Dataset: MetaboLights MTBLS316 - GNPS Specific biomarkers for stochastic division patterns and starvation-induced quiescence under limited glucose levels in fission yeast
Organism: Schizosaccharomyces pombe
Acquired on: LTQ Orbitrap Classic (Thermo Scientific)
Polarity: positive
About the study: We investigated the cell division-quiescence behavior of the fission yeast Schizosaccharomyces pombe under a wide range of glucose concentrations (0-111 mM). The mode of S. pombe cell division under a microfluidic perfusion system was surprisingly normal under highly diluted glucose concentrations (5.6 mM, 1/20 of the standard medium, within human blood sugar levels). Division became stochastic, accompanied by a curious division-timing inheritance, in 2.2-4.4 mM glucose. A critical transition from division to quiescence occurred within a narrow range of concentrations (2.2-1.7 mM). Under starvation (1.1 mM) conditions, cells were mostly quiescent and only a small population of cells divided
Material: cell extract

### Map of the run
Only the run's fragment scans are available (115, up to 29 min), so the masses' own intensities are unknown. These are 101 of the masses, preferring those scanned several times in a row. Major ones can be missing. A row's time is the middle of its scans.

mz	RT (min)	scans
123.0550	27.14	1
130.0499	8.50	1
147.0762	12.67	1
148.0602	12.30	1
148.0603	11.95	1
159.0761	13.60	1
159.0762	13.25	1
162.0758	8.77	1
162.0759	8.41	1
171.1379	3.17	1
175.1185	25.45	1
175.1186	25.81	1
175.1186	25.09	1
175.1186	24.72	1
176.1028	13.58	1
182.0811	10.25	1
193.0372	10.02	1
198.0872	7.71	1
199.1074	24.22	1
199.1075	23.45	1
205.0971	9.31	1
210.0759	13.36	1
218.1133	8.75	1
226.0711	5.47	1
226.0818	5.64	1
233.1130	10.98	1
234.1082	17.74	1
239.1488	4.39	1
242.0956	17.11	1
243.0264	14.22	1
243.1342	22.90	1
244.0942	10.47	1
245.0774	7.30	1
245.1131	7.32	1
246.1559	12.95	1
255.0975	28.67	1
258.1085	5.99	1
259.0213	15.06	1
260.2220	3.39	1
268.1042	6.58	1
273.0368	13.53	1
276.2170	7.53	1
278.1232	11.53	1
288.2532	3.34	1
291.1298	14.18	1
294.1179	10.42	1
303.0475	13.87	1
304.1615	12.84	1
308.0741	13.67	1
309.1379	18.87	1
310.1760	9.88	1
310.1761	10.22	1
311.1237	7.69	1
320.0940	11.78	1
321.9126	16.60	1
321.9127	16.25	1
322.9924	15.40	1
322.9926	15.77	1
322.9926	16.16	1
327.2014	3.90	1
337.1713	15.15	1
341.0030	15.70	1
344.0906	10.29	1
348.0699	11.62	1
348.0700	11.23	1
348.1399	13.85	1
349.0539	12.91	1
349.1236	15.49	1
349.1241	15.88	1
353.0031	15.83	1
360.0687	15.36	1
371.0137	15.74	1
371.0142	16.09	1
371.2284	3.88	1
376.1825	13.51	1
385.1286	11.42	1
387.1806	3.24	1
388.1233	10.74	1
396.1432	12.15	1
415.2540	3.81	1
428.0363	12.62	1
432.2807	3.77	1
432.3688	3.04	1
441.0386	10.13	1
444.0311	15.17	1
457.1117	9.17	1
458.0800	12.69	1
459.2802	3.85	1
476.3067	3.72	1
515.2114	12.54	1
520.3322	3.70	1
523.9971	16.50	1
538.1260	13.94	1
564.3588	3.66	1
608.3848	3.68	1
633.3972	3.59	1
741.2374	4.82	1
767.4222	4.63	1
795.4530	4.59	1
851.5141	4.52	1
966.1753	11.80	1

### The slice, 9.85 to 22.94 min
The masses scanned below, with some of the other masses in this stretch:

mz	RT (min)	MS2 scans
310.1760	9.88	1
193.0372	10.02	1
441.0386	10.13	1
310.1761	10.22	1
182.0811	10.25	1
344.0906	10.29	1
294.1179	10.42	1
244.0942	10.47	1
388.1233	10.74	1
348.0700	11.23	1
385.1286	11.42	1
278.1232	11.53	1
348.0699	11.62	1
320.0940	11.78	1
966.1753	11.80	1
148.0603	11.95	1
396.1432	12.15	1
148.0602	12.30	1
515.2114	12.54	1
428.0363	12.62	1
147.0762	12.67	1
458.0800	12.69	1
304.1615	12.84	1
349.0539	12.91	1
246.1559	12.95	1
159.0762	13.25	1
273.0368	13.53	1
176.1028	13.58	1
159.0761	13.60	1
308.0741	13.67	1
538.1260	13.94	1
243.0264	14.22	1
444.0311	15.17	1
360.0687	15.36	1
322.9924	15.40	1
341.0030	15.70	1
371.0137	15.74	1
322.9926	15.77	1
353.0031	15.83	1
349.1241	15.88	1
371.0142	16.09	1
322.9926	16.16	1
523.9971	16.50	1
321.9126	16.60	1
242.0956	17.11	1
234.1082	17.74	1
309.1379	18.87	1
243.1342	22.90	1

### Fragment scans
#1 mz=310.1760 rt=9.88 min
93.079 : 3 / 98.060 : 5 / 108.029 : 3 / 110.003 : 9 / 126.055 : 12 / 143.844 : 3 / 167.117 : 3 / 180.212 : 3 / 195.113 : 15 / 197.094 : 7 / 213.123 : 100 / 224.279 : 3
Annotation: Tentatively Pro-Pro-Pro, O=C(O)C1CCCN1C(=O)C1CCCN1C(=O)C1CCCN1 or a related isomer (C15H23N3O4, [M+H]+). Confidence 0.63.
Peaks:
  98.060: C5H8NO+
  126.055: C6H8NO2+
  195.113: C10H15N2O2+
  213.123: C10H17N2O3+ (loss of C5H7NO)

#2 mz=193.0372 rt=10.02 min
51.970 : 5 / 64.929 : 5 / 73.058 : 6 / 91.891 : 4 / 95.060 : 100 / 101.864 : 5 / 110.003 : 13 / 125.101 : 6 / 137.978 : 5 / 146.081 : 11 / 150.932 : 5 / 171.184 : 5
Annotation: Losses from the precursor: H3PO4 to 95.060. Small ions: 95.060 C5H7N2+.

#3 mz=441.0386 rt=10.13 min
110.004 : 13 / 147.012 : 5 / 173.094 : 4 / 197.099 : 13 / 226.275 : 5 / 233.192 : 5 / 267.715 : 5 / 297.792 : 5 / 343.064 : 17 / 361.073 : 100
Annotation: Losses from the precursor: HPO3 to 361.073, H3PO4 to 343.064. Tentative formulas, best first: C19H18ClO8S+ 0.21.

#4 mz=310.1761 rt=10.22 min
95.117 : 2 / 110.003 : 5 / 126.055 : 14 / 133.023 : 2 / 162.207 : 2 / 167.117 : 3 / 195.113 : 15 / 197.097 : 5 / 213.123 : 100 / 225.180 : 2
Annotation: Tentatively Pro-Pro-Pro, O=C(O)C1CCCN1C(=O)C1CCCN1C(=O)C1CCCN1 or a related isomer (C15H23N3O4, [M+H]+). Confidence 0.63.
Peaks:
  126.055: C6H8NO2+
  195.113: C10H15N2O2+
  213.123: C10H17N2O3+ (loss of C5H7NO)

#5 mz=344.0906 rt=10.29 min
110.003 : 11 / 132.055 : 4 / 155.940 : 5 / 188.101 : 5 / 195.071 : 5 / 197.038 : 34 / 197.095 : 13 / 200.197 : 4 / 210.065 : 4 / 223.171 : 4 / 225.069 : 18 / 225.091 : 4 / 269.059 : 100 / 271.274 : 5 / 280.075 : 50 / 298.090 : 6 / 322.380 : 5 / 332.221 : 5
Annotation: Losses from the precursor: CH2O2 + H2O to 280.075, C2H5NO2 to 269.059. Tentative formulas, best first: C13H18N3O6S+ 0.20.

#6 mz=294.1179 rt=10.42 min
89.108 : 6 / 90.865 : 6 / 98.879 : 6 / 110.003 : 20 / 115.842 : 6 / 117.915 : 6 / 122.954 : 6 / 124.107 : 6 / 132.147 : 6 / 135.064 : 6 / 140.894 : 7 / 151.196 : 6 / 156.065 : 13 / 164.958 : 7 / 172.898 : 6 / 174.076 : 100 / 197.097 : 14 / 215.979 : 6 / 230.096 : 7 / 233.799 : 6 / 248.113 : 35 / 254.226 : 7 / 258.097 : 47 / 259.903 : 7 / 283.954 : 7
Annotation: Losses from the precursor: 2 H2O to 258.097, CH2O2 to 248.113. Small ions: 156.065 C7H10NO3+.

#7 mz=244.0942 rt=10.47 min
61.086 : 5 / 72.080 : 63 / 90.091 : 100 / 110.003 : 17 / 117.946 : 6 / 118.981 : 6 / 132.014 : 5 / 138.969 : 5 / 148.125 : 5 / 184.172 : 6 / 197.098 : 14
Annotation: Small ions: 90.091 C4H12NO+, 72.080 C4H10N+. Tentative formulas, best first: C7H19NO6P+ 0.10.

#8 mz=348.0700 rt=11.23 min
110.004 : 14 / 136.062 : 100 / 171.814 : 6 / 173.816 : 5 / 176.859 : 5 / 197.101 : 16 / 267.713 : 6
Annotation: Ion formula probably C10H15N5O7P+. Confidence 0.62.
Peaks:
  136.062: C5H6N5+
Ranked candidates for C10H14N5O7P [M+H]+:
  2'-Adenylic acid, Nc1ncnc2c1ncn2C1OC(CO)C(O)C1OP(=O)(O)O, p=28%
  not listed, p=72%

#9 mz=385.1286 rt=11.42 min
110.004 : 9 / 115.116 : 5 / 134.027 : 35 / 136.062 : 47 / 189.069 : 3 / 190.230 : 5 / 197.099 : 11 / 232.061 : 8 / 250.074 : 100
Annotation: Likely S-adenosylhomocysteine, Nc1ncnc2c1ncn2C1OC(CSCCC(N)C(=O)O)C(O)C1O (C14H20N6O5S, [M+H]+). Confidence 0.78.
Peaks:
  134.027: C4H8NO2S+ (*SCCC(N)C(=O)O)
  136.062: C5H6N5+ protonated adenine
Ranked candidates for C14H20N6O5S [M+H]+:
  S-adenosylhomocysteine, Nc1ncnc2c1ncn2C1OC(CSCCC(N)C(=O)O)C(O)C1O, p=78%
  not listed, p=22%

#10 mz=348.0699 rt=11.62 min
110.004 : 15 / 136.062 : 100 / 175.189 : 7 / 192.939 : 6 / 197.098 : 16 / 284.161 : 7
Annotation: Likely formula C10H14N5O7P ([M+H]+, ion C10H15N5O7P+). Confidence 0.70.
Peaks:
  136.062: C5H6N5+
Ranked candidates for C10H14N5O7P [M+H]+:
  2'-Adenylic acid, Nc1ncnc2c1ncn2C1OC(CO)C(O)C1OP(=O)(O)O, p=28%
  not listed, p=72%

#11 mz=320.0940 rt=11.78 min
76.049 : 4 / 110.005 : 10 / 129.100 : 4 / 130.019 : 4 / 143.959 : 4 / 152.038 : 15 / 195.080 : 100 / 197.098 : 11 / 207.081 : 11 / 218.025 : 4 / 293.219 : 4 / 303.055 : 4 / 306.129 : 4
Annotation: Tentative formulas, best first: C16H18NO4S+ 0.80. Top candidate: [M+H]+ of C16H17NO4S. Under C16H18NO4S+: fragments: 207.081 C15H11O+, 195.080 C14H11O+, 152.038 C4H10NO3S+, 110.005 C5H4NS+.

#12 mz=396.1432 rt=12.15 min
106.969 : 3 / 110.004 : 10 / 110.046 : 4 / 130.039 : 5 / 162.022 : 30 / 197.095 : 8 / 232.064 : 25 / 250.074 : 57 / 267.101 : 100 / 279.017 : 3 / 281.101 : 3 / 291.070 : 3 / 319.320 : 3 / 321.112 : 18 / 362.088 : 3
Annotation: Losses from the precursor: C2H5NO2 to 321.112, C5H7NO3 to 267.101.

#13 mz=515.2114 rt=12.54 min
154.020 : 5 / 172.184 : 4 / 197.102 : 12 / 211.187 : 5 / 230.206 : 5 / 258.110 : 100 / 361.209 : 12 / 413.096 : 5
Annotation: Tentatively Glycero-3-phosphocholine, C[N+](C)(C)CCOP(=O)([O-])OCC(O)CO or a related isomer (C8H20NO6P, [2M+H]+). Another ion of the same compound would help confirm this. Confidence 0.57.
Peaks:
  361.209: C13H34N2O7P+
  413.096: C11H27O12P2+

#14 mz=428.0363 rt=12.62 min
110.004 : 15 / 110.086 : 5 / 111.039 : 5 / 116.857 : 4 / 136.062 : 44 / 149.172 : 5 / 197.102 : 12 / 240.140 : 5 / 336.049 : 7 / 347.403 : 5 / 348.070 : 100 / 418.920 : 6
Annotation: Tentatively Adenosine 5'-diphosphate, Nc1ncnc2c1ncn2C1OC(COP(=O)(O)OP(=O)(O)O)C(O)C1O (C10H15N5O10P2, [M+H]+). Confidence 0.65. Likely class: Purine nucleotides.
Peaks:
  136.062: C5H6N5+
  348.070: C10H15N5O7P+ (loss of HPO3)
Ranked candidates for C10H15N5O10P2 [M+H]+:
  Adenosine 5'-diphosphate, Nc1ncnc2c1ncn2C1OC(COP(=O)(O)OP(=O)(O)O)C(O)C1O, p=65%
  Adenosine 3',5'-diphosphate, Nc1ncnc2c1ncn2C1OC(COP(=O)(O)O)C(OP(=O)(O)O)C1O, p=4%
  not listed, p=31%

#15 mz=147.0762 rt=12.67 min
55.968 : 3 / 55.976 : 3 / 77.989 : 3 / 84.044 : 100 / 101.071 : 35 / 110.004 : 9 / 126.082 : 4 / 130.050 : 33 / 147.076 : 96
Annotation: Likely Glutamine, NC(=O)CCC(N)C(=O)O (C5H10N2O3, [M+H]+). Confidence 0.89. Likely class: Carboxylic acids and derivatives.
Peaks:
  84.044: C4H6NO+ (loss of CH5NO2)
  101.071: C4H9N2O+ (loss of CH2O2)
  130.050: C5H8NO3+ (loss of NH3)
  147.076: precursor
Ranked candidates for C5H10N2O3 [M+H]+:
  Glutamine, NC(=O)CCC(N)C(=O)O, p=89%
  not listed, p=11%

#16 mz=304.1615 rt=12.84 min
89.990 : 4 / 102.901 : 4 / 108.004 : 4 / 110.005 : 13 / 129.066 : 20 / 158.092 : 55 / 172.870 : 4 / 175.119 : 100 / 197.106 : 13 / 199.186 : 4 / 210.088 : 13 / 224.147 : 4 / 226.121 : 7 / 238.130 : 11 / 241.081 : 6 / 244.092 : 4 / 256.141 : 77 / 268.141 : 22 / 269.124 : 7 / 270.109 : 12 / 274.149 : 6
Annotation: Likely formula C11H21N5O5 ([M+H]+, ion C11H22N5O5+). Confidence 0.78.
Peaks:
  129.066: C5H9N2O2+
  158.092: C6H12N3O2+
  175.119: C6H15N4O2+
  210.088: C9H12N3O3+
  238.130: C10H16N5O2+
  244.092: C9H14N3O5+ (loss of C2H8N2)
  256.141: C10H18N5O3+ (loss of CH4O2)
  268.141: C11H18N5O3+ (loss of 2 H2O)
  269.124: C11H17N4O4+ (loss of H2O + NH3)
  274.149: C10H20N5O4+ (loss of CH2O)

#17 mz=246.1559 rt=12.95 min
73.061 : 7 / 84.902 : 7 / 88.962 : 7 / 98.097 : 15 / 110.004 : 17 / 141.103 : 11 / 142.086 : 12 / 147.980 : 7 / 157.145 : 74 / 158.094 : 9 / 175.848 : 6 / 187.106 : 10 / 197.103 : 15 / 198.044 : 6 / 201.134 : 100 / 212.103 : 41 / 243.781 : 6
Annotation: Losses from the precursor: CH3NO to 201.134.

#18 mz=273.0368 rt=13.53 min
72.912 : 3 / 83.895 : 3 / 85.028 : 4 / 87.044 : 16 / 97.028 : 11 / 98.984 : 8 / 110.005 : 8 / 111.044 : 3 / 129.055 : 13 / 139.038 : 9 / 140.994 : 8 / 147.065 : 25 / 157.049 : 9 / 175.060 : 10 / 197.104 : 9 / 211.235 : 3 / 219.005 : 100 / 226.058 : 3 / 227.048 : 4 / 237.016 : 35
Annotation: Losses from the precursor: 2 H2O to 237.016, 3 H2O to 219.005, H3PO4 to 175.060. Tentative formulas, best first: C7H14O9P+ 0.52. Under C7H14O9P+: fragment formulas: 237.016 C7H10O7P+, 219.005 C7H8O6P+, 175.060 C7H11O5+, 147.065 C6H11O4+, 140.994 C2H6O5P+, 139.038 C7H7O3+, 129.055 C6H9O3+, 98.984 H4O4P+, 97.028 C5H5O2+, 87.044 C4H7O2+.

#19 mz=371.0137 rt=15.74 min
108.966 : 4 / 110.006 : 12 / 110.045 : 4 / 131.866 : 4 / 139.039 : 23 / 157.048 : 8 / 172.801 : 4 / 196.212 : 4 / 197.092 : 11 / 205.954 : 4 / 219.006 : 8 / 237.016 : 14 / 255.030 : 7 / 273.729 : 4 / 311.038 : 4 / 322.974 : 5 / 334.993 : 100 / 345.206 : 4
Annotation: Losses from the precursor: 2 H2O to 334.993. Tentative formulas, best first: C17H11N2O4S2+ 0.23; C10H13KN4O7P+ 0.23.

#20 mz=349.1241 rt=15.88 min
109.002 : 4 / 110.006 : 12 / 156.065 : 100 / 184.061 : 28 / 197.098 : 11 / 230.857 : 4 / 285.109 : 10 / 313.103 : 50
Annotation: Losses from the precursor: 2 H2O to 313.103, CH2O2 + H2O to 285.109. Small ions: 156.065 C7H10NO3+. Tentative formulas, best first: C14H25N2O4S2+ 0.21.

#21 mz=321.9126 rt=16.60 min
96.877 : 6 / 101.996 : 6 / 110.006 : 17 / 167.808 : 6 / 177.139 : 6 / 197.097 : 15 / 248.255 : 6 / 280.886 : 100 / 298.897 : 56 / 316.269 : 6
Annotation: Reads as inorganic or metal-containing ion. Confidence 0.80.

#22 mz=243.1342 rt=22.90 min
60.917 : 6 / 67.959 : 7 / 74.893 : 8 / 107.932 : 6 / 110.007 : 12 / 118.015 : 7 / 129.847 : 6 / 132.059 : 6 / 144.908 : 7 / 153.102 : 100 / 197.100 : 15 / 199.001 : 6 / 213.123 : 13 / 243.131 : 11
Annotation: Losses from the precursor: CH2O to 213.123. Small ions: 153.102 C8H13N2O+.

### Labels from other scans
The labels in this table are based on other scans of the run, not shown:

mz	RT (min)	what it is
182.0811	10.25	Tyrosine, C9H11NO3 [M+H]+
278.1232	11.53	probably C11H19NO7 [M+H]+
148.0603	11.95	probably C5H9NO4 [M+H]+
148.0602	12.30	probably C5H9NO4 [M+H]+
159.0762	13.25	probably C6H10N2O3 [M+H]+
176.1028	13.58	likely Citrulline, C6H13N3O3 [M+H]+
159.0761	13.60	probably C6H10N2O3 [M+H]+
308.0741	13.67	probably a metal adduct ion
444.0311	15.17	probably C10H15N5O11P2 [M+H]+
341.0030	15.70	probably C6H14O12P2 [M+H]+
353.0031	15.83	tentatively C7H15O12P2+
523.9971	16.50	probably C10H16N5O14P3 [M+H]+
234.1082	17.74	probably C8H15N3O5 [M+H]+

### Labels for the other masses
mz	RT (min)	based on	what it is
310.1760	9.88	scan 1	tentatively Pro-Pro-Pro or an isomer, C15H23N3O4 [M+H]+
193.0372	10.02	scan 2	unlabelled
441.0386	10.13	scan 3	unlabelled
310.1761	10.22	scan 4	tentatively Pro-Pro-Pro or an isomer, C15H23N3O4 [M+H]+
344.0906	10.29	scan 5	unlabelled
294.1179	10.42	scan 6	unlabelled
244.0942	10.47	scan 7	unlabelled
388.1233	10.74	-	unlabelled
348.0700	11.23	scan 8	tentatively C10H15N5O7P+
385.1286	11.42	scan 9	likely S-adenosylhomocysteine, C14H20N6O5S [M+H]+
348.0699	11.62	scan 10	probably C10H14N5O7P [M+H]+
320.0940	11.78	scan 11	unlabelled
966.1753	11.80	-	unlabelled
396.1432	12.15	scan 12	unlabelled
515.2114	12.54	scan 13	tentatively Glycero-3-phosphocholine or an isomer, C8H20NO6P [2M+H]+
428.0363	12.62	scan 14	tentatively Adenosine 5'-diphosphate, C10H15N5O10P2 [M+H]+
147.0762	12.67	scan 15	likely Glutamine, C5H10N2O3 [M+H]+
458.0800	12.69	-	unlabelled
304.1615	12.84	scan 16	probably C11H21N5O5 [M+H]+
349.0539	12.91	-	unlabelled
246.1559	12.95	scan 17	unlabelled
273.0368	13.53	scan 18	unlabelled
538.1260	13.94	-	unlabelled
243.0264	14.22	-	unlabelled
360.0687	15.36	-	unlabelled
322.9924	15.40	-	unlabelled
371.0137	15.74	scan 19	unlabelled
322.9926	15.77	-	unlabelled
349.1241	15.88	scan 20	unlabelled
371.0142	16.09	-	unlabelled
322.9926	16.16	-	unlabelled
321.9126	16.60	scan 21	probably an inorganic or metal-containing ion
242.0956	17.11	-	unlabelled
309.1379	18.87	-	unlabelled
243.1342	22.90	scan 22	unlabelled